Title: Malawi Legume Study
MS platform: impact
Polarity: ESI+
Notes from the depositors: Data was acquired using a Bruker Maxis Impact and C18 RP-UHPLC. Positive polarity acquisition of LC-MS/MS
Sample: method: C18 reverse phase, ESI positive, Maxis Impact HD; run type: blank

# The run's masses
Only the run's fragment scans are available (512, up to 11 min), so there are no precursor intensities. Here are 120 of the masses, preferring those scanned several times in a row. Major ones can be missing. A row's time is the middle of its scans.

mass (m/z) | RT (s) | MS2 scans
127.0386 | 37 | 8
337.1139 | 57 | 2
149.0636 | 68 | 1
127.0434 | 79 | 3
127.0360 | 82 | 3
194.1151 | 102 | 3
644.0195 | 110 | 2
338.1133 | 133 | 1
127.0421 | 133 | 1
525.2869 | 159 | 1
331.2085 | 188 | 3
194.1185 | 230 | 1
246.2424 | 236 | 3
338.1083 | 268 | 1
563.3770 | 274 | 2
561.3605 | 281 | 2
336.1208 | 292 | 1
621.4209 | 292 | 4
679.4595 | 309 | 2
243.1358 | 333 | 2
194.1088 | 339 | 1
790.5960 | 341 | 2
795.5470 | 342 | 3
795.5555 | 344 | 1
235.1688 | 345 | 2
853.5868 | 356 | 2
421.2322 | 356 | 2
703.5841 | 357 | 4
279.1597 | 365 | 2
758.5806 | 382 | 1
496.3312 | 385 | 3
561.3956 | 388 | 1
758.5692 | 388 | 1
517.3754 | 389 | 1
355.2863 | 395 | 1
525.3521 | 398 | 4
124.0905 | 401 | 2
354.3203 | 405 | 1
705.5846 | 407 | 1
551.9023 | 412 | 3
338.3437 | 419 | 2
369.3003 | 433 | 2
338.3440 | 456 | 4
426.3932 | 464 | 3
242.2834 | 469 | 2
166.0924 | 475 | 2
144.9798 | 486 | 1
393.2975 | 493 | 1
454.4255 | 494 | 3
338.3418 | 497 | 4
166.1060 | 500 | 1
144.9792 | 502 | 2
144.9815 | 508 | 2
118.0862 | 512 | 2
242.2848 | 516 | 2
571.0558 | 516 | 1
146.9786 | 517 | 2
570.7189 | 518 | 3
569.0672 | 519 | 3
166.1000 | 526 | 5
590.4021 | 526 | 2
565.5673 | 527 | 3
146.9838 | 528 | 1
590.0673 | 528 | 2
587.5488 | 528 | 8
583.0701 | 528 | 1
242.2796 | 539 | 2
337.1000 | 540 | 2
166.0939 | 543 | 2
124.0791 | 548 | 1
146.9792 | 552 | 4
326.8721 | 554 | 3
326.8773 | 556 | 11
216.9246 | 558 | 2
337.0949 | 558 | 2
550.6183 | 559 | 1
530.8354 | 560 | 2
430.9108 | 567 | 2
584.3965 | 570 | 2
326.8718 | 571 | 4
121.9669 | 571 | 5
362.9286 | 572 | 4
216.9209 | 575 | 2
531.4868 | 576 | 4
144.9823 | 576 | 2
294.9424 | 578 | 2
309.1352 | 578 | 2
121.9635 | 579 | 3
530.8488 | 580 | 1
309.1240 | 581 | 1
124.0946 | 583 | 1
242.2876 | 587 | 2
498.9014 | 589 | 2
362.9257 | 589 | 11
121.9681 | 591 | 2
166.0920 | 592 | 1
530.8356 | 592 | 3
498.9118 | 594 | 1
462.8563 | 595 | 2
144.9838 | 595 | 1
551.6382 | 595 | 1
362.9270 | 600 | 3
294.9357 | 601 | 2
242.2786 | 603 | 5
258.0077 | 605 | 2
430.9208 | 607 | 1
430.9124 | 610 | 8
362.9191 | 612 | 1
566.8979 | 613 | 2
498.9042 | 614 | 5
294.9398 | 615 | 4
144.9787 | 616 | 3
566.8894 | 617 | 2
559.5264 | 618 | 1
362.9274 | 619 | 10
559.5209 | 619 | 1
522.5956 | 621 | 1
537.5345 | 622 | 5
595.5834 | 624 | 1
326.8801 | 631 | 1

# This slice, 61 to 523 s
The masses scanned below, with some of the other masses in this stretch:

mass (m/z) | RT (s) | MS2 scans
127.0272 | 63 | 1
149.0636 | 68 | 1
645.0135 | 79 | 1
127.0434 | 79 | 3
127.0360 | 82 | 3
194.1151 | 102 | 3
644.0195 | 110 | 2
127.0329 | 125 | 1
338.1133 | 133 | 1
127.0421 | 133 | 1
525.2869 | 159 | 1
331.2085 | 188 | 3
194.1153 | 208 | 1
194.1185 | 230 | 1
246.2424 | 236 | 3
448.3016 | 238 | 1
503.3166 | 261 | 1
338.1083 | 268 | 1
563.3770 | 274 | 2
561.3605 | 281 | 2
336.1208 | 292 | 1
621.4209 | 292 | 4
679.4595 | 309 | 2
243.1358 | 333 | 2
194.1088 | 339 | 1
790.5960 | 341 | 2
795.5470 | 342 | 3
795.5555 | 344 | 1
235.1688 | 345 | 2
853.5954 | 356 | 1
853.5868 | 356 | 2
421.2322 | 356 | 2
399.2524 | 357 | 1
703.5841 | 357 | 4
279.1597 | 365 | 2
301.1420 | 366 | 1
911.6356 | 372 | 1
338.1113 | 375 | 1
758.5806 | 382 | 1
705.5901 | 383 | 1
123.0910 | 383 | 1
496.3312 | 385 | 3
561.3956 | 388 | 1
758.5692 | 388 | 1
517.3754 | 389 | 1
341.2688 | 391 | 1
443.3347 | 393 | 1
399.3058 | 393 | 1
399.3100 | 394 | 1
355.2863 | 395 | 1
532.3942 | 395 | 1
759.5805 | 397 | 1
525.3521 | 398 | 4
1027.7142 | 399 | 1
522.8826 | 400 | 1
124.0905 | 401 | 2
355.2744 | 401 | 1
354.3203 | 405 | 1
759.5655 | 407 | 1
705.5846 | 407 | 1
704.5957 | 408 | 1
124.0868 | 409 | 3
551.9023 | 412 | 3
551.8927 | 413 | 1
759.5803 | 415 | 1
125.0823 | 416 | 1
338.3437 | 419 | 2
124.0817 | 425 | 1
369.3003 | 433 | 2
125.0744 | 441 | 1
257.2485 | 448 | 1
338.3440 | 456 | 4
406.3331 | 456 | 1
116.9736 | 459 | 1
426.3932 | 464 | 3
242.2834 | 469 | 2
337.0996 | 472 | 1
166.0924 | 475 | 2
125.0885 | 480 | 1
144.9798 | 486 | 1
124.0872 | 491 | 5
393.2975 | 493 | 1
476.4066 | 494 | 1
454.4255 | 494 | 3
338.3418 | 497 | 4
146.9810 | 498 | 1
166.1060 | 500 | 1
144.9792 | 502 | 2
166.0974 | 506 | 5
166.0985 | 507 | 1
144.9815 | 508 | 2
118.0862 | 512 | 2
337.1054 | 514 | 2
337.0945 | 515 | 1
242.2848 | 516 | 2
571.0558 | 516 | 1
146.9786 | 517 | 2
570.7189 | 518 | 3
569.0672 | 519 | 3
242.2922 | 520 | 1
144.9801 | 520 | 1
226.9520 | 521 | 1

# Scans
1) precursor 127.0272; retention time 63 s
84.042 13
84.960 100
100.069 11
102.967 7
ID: Reads as inorganic or metal-containing ion. Confidence 0.80.

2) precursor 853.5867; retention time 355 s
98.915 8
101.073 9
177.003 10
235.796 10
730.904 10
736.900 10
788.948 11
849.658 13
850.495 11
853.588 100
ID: The ion is C42H86NaO15+. This ion alone may not settle the call.

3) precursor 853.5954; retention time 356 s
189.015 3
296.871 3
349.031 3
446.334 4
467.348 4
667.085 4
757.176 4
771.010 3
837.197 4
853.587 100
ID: Ion formula probably C43H86N2O12P+. This ion alone may not settle the call.

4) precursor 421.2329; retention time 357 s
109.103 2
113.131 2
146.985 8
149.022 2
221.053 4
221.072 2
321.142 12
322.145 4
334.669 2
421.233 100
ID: Tentatively Tri(butoxyethyl)phosphate, CCCCOCCOP(=O)(OCCOCCCC)OCCOCCCC (C18H39O7P, [M+Na]+).

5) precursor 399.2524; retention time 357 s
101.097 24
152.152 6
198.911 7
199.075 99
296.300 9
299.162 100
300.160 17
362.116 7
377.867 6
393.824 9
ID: Elutes with scan 4, and the two masses fit one molecule, C18H39O7P, as [M+Na]+ there and [M+H]+ here. Going by this scan only: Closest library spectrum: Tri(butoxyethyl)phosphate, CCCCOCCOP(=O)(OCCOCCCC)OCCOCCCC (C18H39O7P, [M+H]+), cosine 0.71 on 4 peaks; too weak to name it. Ranked ion formulas (unconfirmed): C25H35O4+, score 0.20.

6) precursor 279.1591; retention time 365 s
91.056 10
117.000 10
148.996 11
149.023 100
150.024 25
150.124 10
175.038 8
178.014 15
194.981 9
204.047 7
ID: Likely formula C16H22O4 ([M+H]+, ion C16H23O4+). Confidence 0.81.
Ranked candidates for C16H22O4 [M+H]+:
- Dibutyl phthalate, CCCCOC(=O)c1ccccc1C(=O)OCCCC: 0.11
- Diisobutyl phthalate, CC(C)COC(=O)c1ccccc1C(=O)OCC(C)C: 0.03
- something else: 0.86
Assigned peaks:
- 149.023 C8H5O3+

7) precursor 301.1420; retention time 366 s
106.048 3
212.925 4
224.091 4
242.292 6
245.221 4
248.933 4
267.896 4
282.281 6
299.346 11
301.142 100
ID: Comes out with scan 6, and together they fit one molecule, C16H22O4, as [M+H]+ there and [M+Na]+ here. So this ion is probably C16H22NaO4+.

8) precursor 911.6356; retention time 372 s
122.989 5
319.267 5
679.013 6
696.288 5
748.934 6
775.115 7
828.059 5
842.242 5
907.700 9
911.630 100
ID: Ion formula probably C45H92NaO16+. This ion alone may not settle the call.

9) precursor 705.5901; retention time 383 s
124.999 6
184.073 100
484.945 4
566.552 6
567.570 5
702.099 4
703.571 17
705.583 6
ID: Likely the lipid SM 34:0;O2 (C39H81N2O6P, [M+H]+). Confidence 0.74.
Assigned peaks:
- 705.583 precursor
- 566.552 C36H72NO3+
- 184.073 C5H15NO4P+

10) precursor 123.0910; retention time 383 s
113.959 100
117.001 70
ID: Ion formula probably C7H11N2+. This scan alone may not settle the call.

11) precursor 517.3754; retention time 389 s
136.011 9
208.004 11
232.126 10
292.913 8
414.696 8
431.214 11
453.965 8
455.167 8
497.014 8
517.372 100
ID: Ion formula probably C26H54NaO8+. This ion alone may not settle the call.

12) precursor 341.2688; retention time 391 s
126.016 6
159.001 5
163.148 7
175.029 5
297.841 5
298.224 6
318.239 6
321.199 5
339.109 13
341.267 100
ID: Ion formula probably C20H37O4+. This scan alone may not settle the call.

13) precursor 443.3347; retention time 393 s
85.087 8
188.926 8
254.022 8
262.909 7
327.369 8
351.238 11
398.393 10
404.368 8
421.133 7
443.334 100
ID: Ion formula probably C23H48NaO6+. This ion alone may not settle the call.

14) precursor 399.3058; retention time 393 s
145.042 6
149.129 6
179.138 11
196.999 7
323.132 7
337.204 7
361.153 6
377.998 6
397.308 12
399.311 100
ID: Ion formula probably C21H44NaO5+. This ion alone may not settle the call.

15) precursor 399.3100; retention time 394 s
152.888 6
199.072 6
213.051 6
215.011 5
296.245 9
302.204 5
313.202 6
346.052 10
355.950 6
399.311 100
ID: Ion formula probably C21H44NaO5+. This ion alone may not settle the call.

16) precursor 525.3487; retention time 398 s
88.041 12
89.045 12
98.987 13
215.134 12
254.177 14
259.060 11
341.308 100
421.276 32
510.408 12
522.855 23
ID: Not annotated.

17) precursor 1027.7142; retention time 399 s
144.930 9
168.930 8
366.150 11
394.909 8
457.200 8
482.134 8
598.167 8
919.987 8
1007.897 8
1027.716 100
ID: Ion formula probably C51H104NaO18+. This ion alone may not settle the call.

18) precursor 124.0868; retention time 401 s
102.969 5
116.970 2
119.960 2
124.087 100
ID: Likely formula C6H9N3 ([M+H]+, ion C6H10N3+).

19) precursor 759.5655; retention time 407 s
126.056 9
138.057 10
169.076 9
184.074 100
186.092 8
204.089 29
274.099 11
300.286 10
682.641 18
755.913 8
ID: Ion formula probably C41H80N2O8P+.
Assigned peaks:
- 186.092 C12H12NO+
- 184.074 C5H15NO4P+
- 169.076 C11H9N2+
- 126.056 C6H8NO2+

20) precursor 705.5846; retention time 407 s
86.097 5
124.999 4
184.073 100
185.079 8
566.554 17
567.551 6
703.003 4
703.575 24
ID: A weak lead: SM 34:0;O2, C39H81N2O6P, [M+H]+. This scan alone may not settle the call. Confidence 0.55.
Assigned peaks:
- 566.554 C36H72NO3+
- 184.073 C5H15NO4P+
- 86.097 C5H12N+

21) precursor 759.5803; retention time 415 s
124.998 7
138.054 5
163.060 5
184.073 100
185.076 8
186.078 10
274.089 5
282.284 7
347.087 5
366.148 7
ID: Likely the lipid SM 40:6;O2 (C45H81N2O6P, [M+H-H2O]+). Confidence 0.73.
Assigned peaks:
- 184.073 C5H15NO4P+
- 138.054 C7H8NO2+

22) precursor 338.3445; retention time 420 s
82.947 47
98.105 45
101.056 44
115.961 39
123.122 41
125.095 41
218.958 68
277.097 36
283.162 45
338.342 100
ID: Ion formula probably C22H44NO+. This scan alone may not settle the call.

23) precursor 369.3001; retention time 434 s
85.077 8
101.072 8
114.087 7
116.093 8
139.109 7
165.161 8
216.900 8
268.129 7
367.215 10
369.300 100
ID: Ion formula probably C22H41O4+. This scan alone may not settle the call.

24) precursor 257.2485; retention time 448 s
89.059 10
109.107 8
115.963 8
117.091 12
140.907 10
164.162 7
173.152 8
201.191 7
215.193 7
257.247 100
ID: The ion is C16H33O2+.

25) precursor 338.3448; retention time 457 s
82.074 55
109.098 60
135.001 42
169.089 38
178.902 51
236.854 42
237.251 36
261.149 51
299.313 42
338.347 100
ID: Ion formula probably C22H44NO+. This scan alone may not settle the call.

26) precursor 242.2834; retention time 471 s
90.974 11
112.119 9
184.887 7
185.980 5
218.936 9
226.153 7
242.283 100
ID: Ion formula probably C16H36N+.

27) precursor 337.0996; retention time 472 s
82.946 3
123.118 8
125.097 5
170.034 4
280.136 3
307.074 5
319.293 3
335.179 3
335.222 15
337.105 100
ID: No confident match or formula.

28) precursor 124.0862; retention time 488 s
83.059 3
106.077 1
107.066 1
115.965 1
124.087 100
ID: The ion is C6H10N3+. This scan alone may not settle the call.

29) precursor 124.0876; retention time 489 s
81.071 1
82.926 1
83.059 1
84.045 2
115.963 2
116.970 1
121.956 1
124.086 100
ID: Ion formula probably C6H10N3+.

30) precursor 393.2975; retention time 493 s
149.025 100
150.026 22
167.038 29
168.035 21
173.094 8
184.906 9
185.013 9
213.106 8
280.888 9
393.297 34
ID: Ion formula probably C24H41O4+. This scan alone may not settle the call. Much of the strong signal is not assigned to this ion.

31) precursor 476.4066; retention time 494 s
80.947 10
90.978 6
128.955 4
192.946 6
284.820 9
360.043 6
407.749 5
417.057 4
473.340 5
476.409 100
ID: The ion is C28H55NNaO3+. This ion alone may not settle the call.

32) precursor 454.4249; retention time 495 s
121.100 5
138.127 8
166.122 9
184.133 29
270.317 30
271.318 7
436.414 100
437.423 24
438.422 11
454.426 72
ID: [M+H]+ of C28H55NO3; a weak lead is 10-(octadecylamino)-10-oxodecanoic acid, CCCCCCCCCCCCCCCCCCNC(=O)CCCCCCCCC(=O)O or something close to it. Confidence 0.66.
Assigned peaks:
- 454.426 precursor
- 436.414 C28H54NO2+ (H2O lost)
- 270.317 C18H40N+
- 184.133 C10H18NO2+
- 166.122 C10H16NO+
- 138.127 C9H16N+
- 121.100 C9H13+

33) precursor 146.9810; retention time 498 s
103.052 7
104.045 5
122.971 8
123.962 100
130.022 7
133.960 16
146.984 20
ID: Reads as inorganic or metal-containing ion. Confidence 0.80.

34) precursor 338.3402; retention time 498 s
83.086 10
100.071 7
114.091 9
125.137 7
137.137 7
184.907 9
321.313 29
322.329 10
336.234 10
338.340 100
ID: The ion is C22H44NO+. This scan alone may not settle the call.

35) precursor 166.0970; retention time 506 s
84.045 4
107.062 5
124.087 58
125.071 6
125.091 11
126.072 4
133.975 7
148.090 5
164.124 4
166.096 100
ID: Ranked ion formulas (unconfirmed): C8H12N3O+, score 0.68. If right, neutral C8H11N3O, [M+H]+. Under C8H12N3O+: peaks explained: 125.071 C6H9N2O+, 124.087 C6H10N3+, 84.045 C4H6NO+. Losses from the precursor: C2H2O to 124.087.

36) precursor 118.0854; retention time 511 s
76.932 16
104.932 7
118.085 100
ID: Ion formula probably C5H12NO2+. This scan alone may not settle the call.

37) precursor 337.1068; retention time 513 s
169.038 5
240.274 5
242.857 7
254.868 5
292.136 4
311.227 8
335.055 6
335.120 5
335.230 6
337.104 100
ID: Ion formula probably C18H18NaO5+. This scan alone may not settle the call.

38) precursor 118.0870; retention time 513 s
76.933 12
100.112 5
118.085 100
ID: Ion formula probably C5H12NO2+. This scan alone may not settle the call.

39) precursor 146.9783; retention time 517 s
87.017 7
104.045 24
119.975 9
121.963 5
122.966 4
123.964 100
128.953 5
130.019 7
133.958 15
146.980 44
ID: Reads as inorganic or metal-containing ion. This scan alone may not settle the call. Confidence 0.76.

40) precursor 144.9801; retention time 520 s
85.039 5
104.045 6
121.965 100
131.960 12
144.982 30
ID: Reads as inorganic or metal-containing ion. Confidence 0.80.

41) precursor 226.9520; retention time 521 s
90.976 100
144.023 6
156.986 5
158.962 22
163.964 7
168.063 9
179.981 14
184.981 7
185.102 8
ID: Reads as salt cluster ion. Confidence 0.80.

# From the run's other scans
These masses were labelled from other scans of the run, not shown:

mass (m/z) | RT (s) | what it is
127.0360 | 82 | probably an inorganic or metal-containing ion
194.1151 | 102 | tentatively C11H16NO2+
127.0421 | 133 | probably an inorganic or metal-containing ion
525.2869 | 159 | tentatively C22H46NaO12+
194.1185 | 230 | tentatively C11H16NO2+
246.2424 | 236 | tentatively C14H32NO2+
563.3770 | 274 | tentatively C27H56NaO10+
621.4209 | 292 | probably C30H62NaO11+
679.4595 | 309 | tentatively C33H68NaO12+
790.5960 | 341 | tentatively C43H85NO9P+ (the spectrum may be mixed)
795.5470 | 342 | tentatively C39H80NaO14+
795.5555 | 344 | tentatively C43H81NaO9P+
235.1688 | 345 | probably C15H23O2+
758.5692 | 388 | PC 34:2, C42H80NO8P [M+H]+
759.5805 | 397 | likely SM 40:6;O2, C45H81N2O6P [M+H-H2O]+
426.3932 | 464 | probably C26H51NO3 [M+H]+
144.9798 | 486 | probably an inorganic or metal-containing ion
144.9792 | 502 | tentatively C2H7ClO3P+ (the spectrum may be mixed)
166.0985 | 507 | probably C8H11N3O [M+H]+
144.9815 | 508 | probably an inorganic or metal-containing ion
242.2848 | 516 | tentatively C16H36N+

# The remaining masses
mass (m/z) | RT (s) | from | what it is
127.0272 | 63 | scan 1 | probably an inorganic or metal-containing ion
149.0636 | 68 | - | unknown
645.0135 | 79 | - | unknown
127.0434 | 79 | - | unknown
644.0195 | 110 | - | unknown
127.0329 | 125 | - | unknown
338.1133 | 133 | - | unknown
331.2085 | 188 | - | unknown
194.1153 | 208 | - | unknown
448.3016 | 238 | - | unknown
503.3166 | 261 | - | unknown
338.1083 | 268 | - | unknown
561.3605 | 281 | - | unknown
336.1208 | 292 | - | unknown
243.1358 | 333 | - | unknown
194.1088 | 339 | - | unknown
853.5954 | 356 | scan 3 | tentatively C43H86N2O12P+
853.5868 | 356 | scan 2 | probably C42H86NaO15+
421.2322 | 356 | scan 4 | tentatively Tri(butoxyethyl)phosphate, C18H39O7P [M+Na]+, usually a lab contaminant
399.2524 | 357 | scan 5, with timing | probably [M+H]+ of the molecule that gives 421.2322 (tentatively Tri(butoxyethyl)phosphate), usually a lab contaminant
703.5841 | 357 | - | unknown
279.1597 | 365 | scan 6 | probably C16H22O4 [M+H]+
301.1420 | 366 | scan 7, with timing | probably [M+Na]+ of the molecule that gives 279.1597 (C16H22O4)
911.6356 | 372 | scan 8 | tentatively C45H92NaO16+
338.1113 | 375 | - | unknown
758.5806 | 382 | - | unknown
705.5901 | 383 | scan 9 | likely SM 34:0;O2, C39H81N2O6P [M+H]+
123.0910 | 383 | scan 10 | tentatively C7H11N2+
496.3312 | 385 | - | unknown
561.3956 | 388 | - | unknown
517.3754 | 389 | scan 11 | tentatively C26H54NaO8+
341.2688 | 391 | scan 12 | tentatively C20H37O4+
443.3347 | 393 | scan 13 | tentatively C23H48NaO6+
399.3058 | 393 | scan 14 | tentatively C21H44NaO5+
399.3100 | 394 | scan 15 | tentatively C21H44NaO5+
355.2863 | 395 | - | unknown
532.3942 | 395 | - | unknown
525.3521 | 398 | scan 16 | unknown
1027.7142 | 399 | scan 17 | tentatively C51H104NaO18+
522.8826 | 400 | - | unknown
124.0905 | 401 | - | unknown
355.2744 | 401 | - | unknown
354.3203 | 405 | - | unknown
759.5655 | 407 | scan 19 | tentatively C41H80N2O8P+
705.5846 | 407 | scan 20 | tentatively SM 34:0;O2, C39H81N2O6P [M+H]+
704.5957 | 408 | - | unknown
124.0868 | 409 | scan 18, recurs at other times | probably C6H9N3 [M+H]+ (perhaps background, or a peak's tail)
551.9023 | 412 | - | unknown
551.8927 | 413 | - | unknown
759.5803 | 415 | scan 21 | likely SM 40:6;O2, C45H81N2O6P [M+H-H2O]+
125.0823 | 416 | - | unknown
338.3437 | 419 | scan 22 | tentatively C22H44NO+
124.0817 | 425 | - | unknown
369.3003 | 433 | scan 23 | tentatively C22H41O4+
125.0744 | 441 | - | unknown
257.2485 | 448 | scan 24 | probably C16H33O2+
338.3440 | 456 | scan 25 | tentatively C22H44NO+
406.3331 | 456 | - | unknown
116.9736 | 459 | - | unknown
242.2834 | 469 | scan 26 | tentatively C16H36N+
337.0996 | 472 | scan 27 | unknown
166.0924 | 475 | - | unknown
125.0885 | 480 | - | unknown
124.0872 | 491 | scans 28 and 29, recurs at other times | probably C6H10N3+ (perhaps background, or a peak's tail)
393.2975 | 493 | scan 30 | tentatively C24H41O4+ (the spectrum may be mixed)
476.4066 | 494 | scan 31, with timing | probably [M+Na]+ of the molecule that gives 454.4255 (tentatively 10-(octadecylamino)-10-oxodecanoic acid or an isomer), usually a lab contaminant
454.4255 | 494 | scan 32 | tentatively 10-(octadecylamino)-10-oxodecanoic acid or an isomer, C28H55NO3 [M+H]+, usually a lab contaminant
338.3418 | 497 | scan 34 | probably C22H44NO+
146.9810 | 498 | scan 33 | probably an inorganic or metal-containing ion
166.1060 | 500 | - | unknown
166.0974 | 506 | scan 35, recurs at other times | unknown (perhaps background, or a peak's tail)
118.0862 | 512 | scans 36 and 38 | tentatively C5H12NO2+
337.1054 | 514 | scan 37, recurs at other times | tentatively C18H18NaO5+ (perhaps background, or a peak's tail)
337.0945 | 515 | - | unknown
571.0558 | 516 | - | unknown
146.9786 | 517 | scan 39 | probably an inorganic or metal-containing ion
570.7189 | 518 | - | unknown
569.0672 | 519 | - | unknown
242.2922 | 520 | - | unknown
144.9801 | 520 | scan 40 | probably an inorganic or metal-containing ion
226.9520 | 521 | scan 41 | probably a salt cluster ion

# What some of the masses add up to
- At 356 s, 2 masses probably come from one molecule, tentatively Tri(butoxyethyl)phosphate (C18H39O7P), usually a lab contaminant: 421.2322 [M+Na]+ and 399.2524 [M+H]+.
- At 365 s, 2 masses probably come from one molecule, C16H22O4: 279.1597 [M+H]+ and 301.1420 [M+Na]+.
- At 494 s, 2 masses probably come from one molecule, tentatively 10-(octadecylamino)-10-oxodecanoic acid or an isomer (C28H55NO3), usually a lab contaminant: 454.4255 [M+H]+ and 476.4066 [M+Na]+.